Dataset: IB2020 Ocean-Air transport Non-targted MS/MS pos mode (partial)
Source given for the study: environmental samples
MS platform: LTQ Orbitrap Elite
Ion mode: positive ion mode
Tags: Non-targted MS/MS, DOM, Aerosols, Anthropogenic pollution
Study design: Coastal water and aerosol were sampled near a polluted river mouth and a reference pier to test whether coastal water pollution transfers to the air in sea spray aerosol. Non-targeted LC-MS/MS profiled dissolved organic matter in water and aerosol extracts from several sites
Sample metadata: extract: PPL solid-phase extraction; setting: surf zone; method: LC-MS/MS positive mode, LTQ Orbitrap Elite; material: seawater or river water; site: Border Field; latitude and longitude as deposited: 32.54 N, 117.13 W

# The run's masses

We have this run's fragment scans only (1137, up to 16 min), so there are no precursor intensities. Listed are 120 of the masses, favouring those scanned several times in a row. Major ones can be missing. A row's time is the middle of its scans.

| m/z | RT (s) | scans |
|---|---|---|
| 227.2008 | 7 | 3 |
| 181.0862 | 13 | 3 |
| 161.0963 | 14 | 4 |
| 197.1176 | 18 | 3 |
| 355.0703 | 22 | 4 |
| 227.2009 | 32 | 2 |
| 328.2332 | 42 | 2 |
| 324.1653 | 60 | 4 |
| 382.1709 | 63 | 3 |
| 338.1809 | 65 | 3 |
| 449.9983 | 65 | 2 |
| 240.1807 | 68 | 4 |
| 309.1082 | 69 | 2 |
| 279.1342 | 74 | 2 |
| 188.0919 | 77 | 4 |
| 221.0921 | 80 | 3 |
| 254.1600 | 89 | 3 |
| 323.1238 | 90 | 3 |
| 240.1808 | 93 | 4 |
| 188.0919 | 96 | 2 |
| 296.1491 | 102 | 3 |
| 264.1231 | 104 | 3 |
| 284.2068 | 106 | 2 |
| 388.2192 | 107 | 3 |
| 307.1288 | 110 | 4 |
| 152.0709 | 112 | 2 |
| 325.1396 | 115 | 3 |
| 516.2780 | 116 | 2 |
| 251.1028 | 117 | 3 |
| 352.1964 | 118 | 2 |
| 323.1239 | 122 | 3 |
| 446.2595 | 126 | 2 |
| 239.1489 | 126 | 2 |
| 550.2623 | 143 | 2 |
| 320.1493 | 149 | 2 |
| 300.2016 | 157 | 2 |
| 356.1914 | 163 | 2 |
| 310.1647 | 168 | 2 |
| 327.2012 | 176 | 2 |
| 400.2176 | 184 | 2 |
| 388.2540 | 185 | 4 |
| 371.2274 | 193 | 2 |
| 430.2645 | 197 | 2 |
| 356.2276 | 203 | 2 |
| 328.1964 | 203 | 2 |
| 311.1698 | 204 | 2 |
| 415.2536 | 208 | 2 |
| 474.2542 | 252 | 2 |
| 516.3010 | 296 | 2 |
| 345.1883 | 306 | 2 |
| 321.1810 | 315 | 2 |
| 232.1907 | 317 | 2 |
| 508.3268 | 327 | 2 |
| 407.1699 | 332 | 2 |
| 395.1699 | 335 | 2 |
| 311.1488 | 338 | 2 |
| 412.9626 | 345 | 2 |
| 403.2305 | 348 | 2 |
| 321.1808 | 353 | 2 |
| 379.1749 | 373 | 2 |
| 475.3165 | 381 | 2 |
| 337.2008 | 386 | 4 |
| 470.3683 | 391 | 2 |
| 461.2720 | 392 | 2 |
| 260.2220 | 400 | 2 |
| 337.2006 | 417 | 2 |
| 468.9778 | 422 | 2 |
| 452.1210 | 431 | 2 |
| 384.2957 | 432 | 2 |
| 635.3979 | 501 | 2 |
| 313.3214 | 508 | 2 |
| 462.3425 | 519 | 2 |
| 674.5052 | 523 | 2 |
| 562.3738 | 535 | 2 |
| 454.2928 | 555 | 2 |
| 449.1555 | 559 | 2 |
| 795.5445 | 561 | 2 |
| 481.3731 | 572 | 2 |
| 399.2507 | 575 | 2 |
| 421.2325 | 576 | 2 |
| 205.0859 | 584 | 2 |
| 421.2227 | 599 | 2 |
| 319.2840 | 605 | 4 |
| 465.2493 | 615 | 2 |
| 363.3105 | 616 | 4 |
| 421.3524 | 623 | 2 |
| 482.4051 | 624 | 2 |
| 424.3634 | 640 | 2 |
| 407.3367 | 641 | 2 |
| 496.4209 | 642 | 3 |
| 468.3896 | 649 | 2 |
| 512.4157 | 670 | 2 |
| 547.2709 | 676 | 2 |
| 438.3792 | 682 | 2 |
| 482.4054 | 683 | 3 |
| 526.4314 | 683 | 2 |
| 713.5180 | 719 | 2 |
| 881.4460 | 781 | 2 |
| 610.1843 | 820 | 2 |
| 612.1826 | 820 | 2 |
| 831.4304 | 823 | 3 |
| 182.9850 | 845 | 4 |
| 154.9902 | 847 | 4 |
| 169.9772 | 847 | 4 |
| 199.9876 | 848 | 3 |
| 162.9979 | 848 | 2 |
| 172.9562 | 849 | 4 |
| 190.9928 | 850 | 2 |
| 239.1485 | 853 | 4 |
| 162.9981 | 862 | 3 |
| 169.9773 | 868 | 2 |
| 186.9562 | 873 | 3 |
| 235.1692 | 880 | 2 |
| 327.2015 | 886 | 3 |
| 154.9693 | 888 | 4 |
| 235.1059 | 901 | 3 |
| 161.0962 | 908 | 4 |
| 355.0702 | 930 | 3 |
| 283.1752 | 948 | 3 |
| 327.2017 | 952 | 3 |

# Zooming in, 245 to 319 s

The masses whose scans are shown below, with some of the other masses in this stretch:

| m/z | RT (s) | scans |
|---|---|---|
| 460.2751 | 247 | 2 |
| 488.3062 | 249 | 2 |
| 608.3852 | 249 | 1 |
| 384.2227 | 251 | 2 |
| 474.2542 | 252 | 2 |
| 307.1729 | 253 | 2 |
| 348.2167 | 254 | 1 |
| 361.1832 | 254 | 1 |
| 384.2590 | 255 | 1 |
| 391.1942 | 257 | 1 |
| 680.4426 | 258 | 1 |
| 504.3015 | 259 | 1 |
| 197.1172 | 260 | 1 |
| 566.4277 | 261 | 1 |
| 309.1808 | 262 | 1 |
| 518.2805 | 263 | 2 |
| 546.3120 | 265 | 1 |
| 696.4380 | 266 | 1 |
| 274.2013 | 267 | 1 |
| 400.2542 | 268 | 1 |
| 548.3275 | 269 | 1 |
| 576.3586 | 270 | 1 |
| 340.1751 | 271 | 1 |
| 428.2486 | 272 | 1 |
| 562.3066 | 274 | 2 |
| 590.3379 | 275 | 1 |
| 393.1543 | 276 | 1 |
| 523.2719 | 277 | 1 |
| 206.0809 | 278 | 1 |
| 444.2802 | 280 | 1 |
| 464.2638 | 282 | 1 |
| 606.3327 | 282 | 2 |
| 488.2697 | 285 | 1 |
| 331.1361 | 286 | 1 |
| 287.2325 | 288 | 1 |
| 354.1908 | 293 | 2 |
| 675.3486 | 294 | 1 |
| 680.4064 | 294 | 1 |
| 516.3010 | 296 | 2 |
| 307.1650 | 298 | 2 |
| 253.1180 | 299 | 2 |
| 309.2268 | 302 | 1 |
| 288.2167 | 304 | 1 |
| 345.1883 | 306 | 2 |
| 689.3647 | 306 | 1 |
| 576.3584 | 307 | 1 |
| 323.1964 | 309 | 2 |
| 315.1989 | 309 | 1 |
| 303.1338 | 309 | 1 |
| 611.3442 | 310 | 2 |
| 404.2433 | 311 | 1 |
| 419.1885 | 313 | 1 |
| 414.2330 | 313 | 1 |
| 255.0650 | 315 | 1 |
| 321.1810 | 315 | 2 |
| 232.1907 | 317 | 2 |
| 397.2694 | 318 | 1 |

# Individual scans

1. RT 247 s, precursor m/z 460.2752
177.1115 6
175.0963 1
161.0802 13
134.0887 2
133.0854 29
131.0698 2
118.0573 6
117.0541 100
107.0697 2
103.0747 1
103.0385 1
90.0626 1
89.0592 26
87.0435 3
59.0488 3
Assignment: [M+NH4]+ of C19H38O11, probably COC(=O)COCCOCCOCCOCCOCCOCCOCCOCCO. Confidence 0.73.
Fragment ions:
  89.0592 C4H9O2+ (piece *CCOCCO)
  117.0541 C5H9O3+
  133.0854 C6H13O3+ (piece *CCOCCOCCO)
  161.0802 C7H13O4+
  177.1115 C8H17O4+ (piece *CCOCCOCCOCCO)
Chance of each structure for C19H38O11 [M+NH4]+:
  COC(=O)COCCOCCOCCOCCOCCOCCOCCOCCO, p=0.73
  O=C(O)CCOCCOCCOCCOCCOCCOCCOCCOCCO, p=0.05
  other, p=0.22

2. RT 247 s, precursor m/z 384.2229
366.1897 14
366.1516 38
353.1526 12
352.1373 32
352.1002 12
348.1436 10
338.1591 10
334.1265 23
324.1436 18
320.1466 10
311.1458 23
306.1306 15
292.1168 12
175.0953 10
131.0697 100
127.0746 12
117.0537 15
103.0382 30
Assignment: Small ions: 131.0697 C6H11O3+, 127.0746 C7H11O2+, 103.0382 C4H7O3+.

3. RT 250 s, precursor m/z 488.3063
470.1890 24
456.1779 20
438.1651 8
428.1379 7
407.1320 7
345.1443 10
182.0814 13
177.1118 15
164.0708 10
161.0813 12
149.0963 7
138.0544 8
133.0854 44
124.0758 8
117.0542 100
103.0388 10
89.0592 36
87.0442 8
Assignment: Ion C21H46NO11+, likely [M+NH4]+ of C21H42O11; structure open. Confidence 0.94.
Fragment ions:
  87.0442 C4H7O2+
  89.0592 C4H9O2+
  103.0388 C4H7O3+
  117.0542 C5H9O3+
  133.0854 C6H13O3+
  149.0963 C10H13O+
  164.0708 C9H10NO2+
  177.1118 C8H17O4+
  182.0814 C9H12NO3+
Chance of each structure for C21H42O11 [M+NH4]+:
  CCOC(=O)CCOCCOCCOCCOCCOCCOCCOCCOCCO, p=0.12
  CCOCCOCCOCCOCCOCCOCCOCCOCCOCC(=O)OC, p=0.12
  other, p=0.76

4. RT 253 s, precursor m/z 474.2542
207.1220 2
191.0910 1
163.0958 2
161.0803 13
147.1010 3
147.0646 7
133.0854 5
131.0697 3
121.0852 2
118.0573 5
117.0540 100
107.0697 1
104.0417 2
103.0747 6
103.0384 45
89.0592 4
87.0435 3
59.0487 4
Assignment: [M+NH4]+ of C19H36O12, probably COC(=O)COCCOCCOCCOCCOCCOCCOCCOCC(=O)O. Confidence 0.72. Likely class: Carboxylic acids and derivatives.
Fragment ions:
  103.0384 C4H7O3+
  103.0747 C5H11O2+
  117.0540 C5H9O3+ (piece *CCOCC(=O)OC)
  133.0854 C6H13O3+
  147.0646 C6H11O4+
  161.0803 C7H13O4+ (piece *CCOCCOCC(=O)OC)
Chance of each structure for C19H36O12 [M+NH4]+:
  COC(=O)COCCOCCOCCOCCOCCOCCOCCOCC(=O)O, p=0.72
  other, p=0.28

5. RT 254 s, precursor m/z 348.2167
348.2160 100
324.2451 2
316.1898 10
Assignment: Ion C20H30NO4+, likely [M+H]+ of C20H29NO4; structure open. This scan alone may not settle the call. Confidence 0.78.
Fragment ions:
  316.1898 C19H26NO3+ (loss of CH4O)
  348.2160 C20H30NO4+ (precursor)

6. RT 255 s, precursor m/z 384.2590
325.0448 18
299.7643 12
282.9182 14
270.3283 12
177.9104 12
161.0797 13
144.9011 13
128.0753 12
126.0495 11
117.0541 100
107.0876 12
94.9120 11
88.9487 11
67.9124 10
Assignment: Composition C17H38NO8+; not identified further. This scan alone may not settle the call.

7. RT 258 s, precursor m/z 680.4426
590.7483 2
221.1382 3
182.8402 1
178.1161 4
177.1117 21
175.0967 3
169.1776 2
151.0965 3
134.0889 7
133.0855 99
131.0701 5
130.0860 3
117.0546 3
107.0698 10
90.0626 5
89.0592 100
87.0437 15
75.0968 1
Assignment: Ion C30H66NO15+, likely [M+NH4]+ of C30H62O15; structure open. Confidence 0.87. Likely class: Organooxygen compounds.
Fragment ions:
  87.0437 C4H7O2+
  89.0592 C4H9O2+
  107.0698 C4H11O3+
  131.0701 C6H11O3+
  133.0855 C6H13O3+
  177.1117 C8H17O4+
Chance of each structure for C30H62O15 [M+NH4]+:
  CCOCCOCCOCCOCCOCCOCCOCCOCCOCCOCCOCCOCCOCCOCCO, p=0.43
  OCCOCCOCCOCCOCCOCCOCCCCOCCOCCOCCOCCOCCOCCOCCO, p=0.17
  other, p=0.40

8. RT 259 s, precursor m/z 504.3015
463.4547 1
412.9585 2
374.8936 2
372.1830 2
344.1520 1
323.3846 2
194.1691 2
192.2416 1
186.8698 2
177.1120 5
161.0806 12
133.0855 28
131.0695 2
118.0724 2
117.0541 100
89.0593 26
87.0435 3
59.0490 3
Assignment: [M+NH4]+ of C21H42O12, probably COC(=O)COCCOCCOCCOCCOCCOCCOCCOCCOCCO. Confidence 0.78. Likely class: Carboxylic acids and derivatives.
Fragment ions:
  89.0593 C4H9O2+ (piece *CCOCCO)
  117.0541 C5H9O3+
  133.0855 C6H13O3+ (piece *CCOCCOCCO)
  161.0806 C7H13O4+
  177.1120 C8H17O4+ (piece *CCOCCOCCOCCO)
Chance of each structure for C21H42O12 [M+NH4]+:
  COC(=O)COCCOCCOCCOCCOCCOCCOCCOCCOCCO, p=0.78
  other, p=0.22

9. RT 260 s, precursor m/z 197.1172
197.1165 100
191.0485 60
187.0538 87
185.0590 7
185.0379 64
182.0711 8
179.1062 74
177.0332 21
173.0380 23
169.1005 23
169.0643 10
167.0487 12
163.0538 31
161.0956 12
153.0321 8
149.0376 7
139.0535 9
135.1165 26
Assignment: Composition C11H17O3+; not identified further. This scan alone may not settle the call.

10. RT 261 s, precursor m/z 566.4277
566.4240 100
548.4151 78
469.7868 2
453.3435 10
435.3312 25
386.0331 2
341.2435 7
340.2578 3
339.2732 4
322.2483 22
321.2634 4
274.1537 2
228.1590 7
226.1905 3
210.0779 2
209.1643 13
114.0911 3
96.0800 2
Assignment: [M+H]+ of C30H55N5O5; best candidate, uncertain: O=C1CCCCCNC(=O)CCCCCNC(=O)CCCCCNC(=O)CCCCCNC(=O)CCCCCN1. Confidence 0.56.
Fragment ions:
  114.0911 C6H12NO+
  209.1643 C12H21N2O+
  226.1905 C12H24N3O+
  228.1590 C12H22NO3+
  321.2634 C18H33N4O+
  322.2483 C18H32N3O2+
  435.3312 C24H43N4O3+
  548.4151 C30H54N5O4+ (loss of H2O)
  566.4240 C30H56N5O5+ (precursor)
Chance of each structure for C30H55N5O5 [M+H]+:
  O=C1CCCCCNC(=O)CCCCCNC(=O)CCCCCNC(=O)CCCCCNC(=O)CCCCCN1, p=0.56
  other, p=0.44

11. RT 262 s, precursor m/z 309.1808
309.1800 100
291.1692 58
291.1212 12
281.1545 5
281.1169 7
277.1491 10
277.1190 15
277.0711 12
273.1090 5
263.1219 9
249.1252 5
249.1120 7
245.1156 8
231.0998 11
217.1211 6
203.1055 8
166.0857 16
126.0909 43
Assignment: Composition C16H25N2O4+; not identified further. Confidence 0.96.
Fragment ions:
  126.0909 C7H12NO+
  166.0857 C9H12NO2+
  203.1055 C13H15O2+
  217.1211 C14H17O2+ (loss of C2H8N2O2)
  231.0998 C14H15O3+
  245.1156 C15H17O3+
  249.1120 C14H17O4+ (loss of C2H8N2)
  291.1692 C16H23N2O3+ (loss of H2O)
  309.1800 C16H25N2O4+ (precursor)

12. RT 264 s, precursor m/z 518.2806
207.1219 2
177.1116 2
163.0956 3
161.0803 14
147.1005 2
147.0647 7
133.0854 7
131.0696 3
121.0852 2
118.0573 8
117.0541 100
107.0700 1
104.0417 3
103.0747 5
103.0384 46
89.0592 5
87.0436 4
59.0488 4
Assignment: [M+NH4]+ of C21H40O13; best candidate, uncertain: COC(=O)COCCOCCOCCOCCOCCOCCOCCOCCOCC(=O)O. Confidence 0.67.
Fragment ions:
  89.0592 C4H9O2+
  103.0384 C4H7O3+
  103.0747 C5H11O2+
  117.0541 C5H9O3+
  133.0854 C6H13O3+
  147.0647 C6H11O4+
  161.0803 C7H13O4+
Chance of each structure for C21H40O13 [M+NH4]+:
  COC(=O)COCCOCCOCCOCCOCCOCCOCCOCCOCC(=O)O, p=0.67
  other, p=0.33

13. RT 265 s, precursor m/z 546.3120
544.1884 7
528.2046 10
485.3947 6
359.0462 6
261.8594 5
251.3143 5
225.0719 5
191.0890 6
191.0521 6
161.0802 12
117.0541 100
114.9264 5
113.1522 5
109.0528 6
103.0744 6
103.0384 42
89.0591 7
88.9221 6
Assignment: Ion C23H48NO13+, likely [M+NH4]+ of C23H44O13; structure open. Confidence 0.88. Likely class: Carboxylic acids and derivatives. This scan alone may not settle the call.
Fragment ions:
  89.0591 C4H9O2+
  103.0384 C4H7O3+
  103.0744 C5H11O2+
  117.0541 C5H9O3+
  161.0802 C7H13O4+
Chance of each structure for C23H44O13 [M+NH4]+:
  COC(=O)CCOCCOCCOCCOCCOCCOCCOCCOCCOCC(=O)OC, p=0.30
  COC(=O)CCOCCOCCOCCOCCOCCOCCOCCOCCOCCC(=O)O, p=0.08
  COC(=O)COCCOCCOCCOCCOCCOCCOCCOCCOCCOC(C)=O, p=0.04
  O=CCOCCOCCOCCOCCOCCOCCOCCOCCOCCOCCC(=O)O, p=0.03
  other, p=0.55

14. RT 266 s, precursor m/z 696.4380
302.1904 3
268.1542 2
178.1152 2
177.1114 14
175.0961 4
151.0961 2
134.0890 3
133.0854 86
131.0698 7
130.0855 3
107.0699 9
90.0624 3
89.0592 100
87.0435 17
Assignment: [M+NH4]+ of C30H62O16, probably HO-PEG15-OH, OCCOCCOCCOCCOCCOCCOCCOCCOCCOCCOCCOCCOCCOCCOCCO. Confidence 0.89. Likely class: Organooxygen compounds.
Fragment ions:
  87.0435 C4H7O2+
  89.0592 C4H9O2+ (piece *CCOCCO)
  107.0699 C4H11O3+ (piece *OCCOCCO)
  131.0698 C6H11O3+
  133.0854 C6H13O3+ (piece *CCOCCOCCO)
  177.1114 C8H17O4+ (piece *CCOCCOCCOCCO)
Chance of each structure for C30H62O16 [M+NH4]+:
  HO-PEG15-OH, OCCOCCOCCOCCOCCOCCOCCOCCOCCOCCOCCOCCOCCOCCOCCO, p=0.89
  other, p=0.11

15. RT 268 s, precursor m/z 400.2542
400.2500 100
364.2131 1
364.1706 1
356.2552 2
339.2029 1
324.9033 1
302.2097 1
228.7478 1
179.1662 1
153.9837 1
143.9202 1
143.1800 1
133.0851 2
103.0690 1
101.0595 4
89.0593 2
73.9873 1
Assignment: Small ions: 133.0851 C6H13O3+, 101.0595 C5H9O2+, 89.0593 C4H9O2+. Often a marker: 133.0851 (polyethylene glycol unit), 89.0593 (polyethylene glycol unit); isomers are possible.

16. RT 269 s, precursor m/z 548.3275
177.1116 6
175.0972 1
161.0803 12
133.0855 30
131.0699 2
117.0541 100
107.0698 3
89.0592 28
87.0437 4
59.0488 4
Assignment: [M+NH4]+ of C23H46O13, probably COC(=O)COCCOCCOCCOCCOCCOCCOCCOCCOCCOCCO. Confidence 0.73. Likely class: Carboxylic acids and derivatives.
Fragment ions:
  87.0437 C4H7O2+
  89.0592 C4H9O2+ (piece *CCOCCO)
  117.0541 C5H9O3+
  133.0855 C6H13O3+ (piece *CCOCCOCCO)
  161.0803 C7H13O4+
  177.1116 C8H17O4+ (piece *CCOCCOCCOCCO)
Chance of each structure for C23H46O13 [M+NH4]+:
  COC(=O)COCCOCCOCCOCCOCCOCCOCCOCCOCCOCCO, p=0.73
  O=C(O)CCOCCOCCOCCOCCOCCOCCOCCOCCOCCOCCO, p=0.04
  other, p=0.23

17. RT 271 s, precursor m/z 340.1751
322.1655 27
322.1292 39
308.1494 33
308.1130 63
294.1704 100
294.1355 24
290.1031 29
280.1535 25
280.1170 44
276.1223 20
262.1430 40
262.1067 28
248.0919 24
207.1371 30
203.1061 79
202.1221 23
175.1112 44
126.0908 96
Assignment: Neutral losses: C2H4O2 to 280.1535. Small ions: 126.0908 C7H12NO+.

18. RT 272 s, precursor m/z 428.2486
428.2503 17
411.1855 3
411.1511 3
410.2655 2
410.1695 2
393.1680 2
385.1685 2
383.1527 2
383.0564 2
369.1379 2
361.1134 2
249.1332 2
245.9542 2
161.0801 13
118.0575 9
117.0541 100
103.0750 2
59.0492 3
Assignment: Ion C18H38NO10+, likely [M+NH4]+ of C18H34O10; structure open. This scan alone may not settle the call. Confidence 0.77.
Fragment ions:
  117.0541 C5H9O3+
  161.0801 C7H13O4+
  428.2503 C18H38NO10+ (precursor)
Chance of each structure for C18H34O10 [M+NH4]+:
  CCOC(=O)CCOCCOCCOCCOCCOCCOCC(=O)OC, p=0.31
  other, p=0.69

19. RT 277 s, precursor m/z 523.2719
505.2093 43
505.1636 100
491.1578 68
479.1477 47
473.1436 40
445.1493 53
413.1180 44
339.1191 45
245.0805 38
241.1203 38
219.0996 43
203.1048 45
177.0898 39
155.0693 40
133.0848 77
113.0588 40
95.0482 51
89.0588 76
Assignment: Small ions: 155.0693 C8H11O3+.

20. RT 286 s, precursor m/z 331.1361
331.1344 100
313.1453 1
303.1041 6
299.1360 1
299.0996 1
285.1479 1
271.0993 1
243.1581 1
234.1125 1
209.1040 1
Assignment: Ranked ion formulas (unconfirmed): C19H23O3S+ 0.22. Neutral losses: C2H4 to 303.1041.

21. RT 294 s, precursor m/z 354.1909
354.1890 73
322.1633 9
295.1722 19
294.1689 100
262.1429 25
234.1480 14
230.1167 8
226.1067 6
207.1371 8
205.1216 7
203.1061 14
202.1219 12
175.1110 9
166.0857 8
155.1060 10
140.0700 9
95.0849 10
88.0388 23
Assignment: Ion C18H28NO6+, likely [M+H]+ of C18H27NO6; structure open. Confidence 0.95.
Fragment ions:
  88.0388 C3H6NO2+
  95.0849 C7H11+
  140.0700 C7H10NO2+
  155.1060 C9H15O2+
  166.0857 C9H12NO2+
  175.1110 C12H15O+
  202.1219 C13H16NO+
  203.1061 C13H15O2+
  205.1216 C13H17O2+
  207.1371 C13H19O2+
  226.1067 C11H16NO4+
  234.1480 C14H20NO2+
  262.1429 C15H20NO3+ (loss of C3H8O3)
  294.1689 C16H24NO4+ (loss of C2H4O2)
  322.1633 C17H24NO5+ (loss of CH4O)
  354.1890 C18H28NO6+ (precursor)
Chance of each structure for C18H27NO6 [M+H]+:
  COC(=O)CC1C(C(C)=CC=CC(C)C(=O)OC)CNC1C(=O)OC (in silico), p=0.14
  other, p=0.86

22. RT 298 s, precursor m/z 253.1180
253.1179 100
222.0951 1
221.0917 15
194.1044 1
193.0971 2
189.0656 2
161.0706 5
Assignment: Ion C12H17N2O4+, likely [M+H]+ of C12H16N2O4; structure open. Confidence 0.98. Likely class: Benzene and substituted derivatives.
Fragment ions:
  161.0706 C9H9N2O+ (loss of C3H8O3)
  189.0656 C10H9N2O2+
  193.0971 C10H13N2O2+ (loss of C2H4O2)
  221.0917 C11H13N2O3+ (loss of CH4O)
  253.1179 C12H17N2O4+ (precursor)
Chance of each structure for C12H16N2O4 [M+H]+:
  COC(=O)Nc1cc(C)c(NC(=O)OC)cc1C (in silico), p=0.11
  methyl 3-[5-(3-methoxy-3-oxopropyl)pyrazin-2-yl]propanoate, COC(=O)CCc1cnc(CCC(=O)OC)cn1, p=0.07
  COC(=O)CCc1cnc(CCC(=O)OC)nc1, p=0.03
  other, p=0.79

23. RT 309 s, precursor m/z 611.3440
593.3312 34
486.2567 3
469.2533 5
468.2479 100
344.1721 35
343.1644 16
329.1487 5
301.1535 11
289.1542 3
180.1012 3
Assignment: Ion C33H47N4O7+, likely [M+H]+ of C33H46N4O7; structure open. Confidence 0.93. Likely class: Tetrapyrroles and derivatives.
Fragment ions:
  301.1535 C17H21N2O3+
  329.1487 C18H21N2O4+
  343.1644 C19H23N2O4+
  344.1721 C19H24N2O4+•
  468.2479 C26H34N3O5+
  593.3312 C33H45N4O6+ (loss of H2O)

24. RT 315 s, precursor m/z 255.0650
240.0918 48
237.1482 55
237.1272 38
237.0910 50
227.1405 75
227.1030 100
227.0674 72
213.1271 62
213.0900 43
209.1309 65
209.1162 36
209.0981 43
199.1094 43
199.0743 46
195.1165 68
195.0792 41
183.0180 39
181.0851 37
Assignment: Probably not a sample metabolite as such: calcium adduct ion, CaC9H15N2O4+. Confidence 0.50.

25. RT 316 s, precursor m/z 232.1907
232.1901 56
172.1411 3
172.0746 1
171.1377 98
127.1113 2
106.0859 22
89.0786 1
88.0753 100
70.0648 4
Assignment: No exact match. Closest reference: Lauryl diethanolamide, CCCCCCCCCCCC(=O)N(CCO)CCO ([M+H]+ 288.2533), shifted by -56.0626 (-C4H8). Formula C12H25NO3, [M+H]+. Probably C4H8 fewer (shorter chain); the site is not known. The link is tentative.
Fragment ions:
  70.0648 C4H8N+
  88.0753 C4H10NO+
  106.0859 C4H12NO2+
  127.1113 C8H15O+
  171.1377 C10H19O2+ (loss of C2H7NO)
  232.1901 C12H26NO3+ (precursor)

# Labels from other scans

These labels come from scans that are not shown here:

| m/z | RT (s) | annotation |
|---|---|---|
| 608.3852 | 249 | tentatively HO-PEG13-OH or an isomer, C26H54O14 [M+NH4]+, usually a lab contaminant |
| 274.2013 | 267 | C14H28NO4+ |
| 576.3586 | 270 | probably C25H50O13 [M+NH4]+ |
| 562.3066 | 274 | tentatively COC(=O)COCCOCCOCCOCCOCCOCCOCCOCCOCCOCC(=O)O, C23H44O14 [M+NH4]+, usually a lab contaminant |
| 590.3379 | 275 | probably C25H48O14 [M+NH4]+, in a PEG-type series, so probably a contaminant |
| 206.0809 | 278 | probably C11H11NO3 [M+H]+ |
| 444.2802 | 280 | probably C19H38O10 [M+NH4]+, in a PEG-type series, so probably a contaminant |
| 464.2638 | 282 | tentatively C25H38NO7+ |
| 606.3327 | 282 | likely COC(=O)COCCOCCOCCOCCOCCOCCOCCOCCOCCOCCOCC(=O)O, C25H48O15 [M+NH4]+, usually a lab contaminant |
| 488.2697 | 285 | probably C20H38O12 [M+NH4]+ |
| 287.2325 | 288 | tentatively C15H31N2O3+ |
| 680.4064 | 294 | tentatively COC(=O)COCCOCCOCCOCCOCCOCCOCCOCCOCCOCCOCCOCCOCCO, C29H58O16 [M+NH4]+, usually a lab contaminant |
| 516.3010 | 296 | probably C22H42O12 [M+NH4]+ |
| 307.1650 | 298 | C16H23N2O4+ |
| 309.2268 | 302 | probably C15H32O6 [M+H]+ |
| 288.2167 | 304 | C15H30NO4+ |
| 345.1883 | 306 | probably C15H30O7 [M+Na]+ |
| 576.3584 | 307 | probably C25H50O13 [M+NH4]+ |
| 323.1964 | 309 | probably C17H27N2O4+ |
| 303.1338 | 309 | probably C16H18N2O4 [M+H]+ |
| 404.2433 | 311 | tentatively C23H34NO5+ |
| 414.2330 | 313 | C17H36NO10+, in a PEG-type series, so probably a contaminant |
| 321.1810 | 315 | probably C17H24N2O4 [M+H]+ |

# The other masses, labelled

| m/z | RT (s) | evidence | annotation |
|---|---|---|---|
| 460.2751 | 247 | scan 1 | likely COC(=O)COCCOCCOCCOCCOCCOCCOCCOCCO, C19H38O11 [M+NH4]+, usually a lab contaminant |
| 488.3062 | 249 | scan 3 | probably C21H42O11 [M+NH4]+, in a PEG-type series, so probably a contaminant |
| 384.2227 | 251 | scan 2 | not assigned |
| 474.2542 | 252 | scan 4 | likely COC(=O)COCCOCCOCCOCCOCCOCCOCCOCC(=O)O, C19H36O12 [M+NH4]+, usually a lab contaminant |
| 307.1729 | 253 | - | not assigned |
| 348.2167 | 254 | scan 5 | probably C20H29NO4 [M+H]+ |
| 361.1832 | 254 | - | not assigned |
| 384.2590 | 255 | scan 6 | probably C17H38NO8+ |
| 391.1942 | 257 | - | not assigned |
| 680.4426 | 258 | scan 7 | probably C30H62O15 [M+NH4]+ |
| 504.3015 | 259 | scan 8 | likely COC(=O)COCCOCCOCCOCCOCCOCCOCCOCCOCCO, C21H42O12 [M+NH4]+, usually a lab contaminant |
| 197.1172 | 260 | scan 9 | probably C11H17O3+ |
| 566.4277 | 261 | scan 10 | tentatively O=C1CCCCCNC(=O)CCCCCNC(=O)CCCCCNC(=O)CCCCCNC(=O)CCCCCN1, C30H55N5O5 [M+H]+, usually a lab contaminant |
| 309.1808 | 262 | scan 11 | C16H25N2O4+ |
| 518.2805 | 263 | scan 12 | tentatively COC(=O)COCCOCCOCCOCCOCCOCCOCCOCCOCC(=O)O, C21H40O13 [M+NH4]+, usually a lab contaminant |
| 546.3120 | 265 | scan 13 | probably C23H44O13 [M+NH4]+, in a PEG-type series, so probably a contaminant |
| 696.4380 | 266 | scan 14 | likely HO-PEG15-OH, C30H62O16 [M+NH4]+, usually a lab contaminant |
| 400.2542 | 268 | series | likely a PEG-type polymer or detergent, in a series with steps of C2H4O |
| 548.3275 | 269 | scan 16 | likely COC(=O)COCCOCCOCCOCCOCCOCCOCCOCCOCCOCCO, C23H46O13 [M+NH4]+, usually a lab contaminant |
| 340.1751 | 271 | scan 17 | not assigned |
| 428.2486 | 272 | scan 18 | probably C18H34O10 [M+NH4]+ |
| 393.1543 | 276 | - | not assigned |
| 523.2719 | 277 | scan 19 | not assigned |
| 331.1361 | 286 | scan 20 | not assigned |
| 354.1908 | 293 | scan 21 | probably C18H27NO6 [M+H]+ |
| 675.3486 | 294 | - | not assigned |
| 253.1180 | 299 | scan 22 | probably C12H16N2O4 [M+H]+ |
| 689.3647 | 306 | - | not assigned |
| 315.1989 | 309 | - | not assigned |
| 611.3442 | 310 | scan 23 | probably C33H46N4O7 [M+H]+ |
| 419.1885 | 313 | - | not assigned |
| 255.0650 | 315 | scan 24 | probably a calcium adduct ion |
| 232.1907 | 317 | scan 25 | probably C12H25NO3 [M+H]+ |
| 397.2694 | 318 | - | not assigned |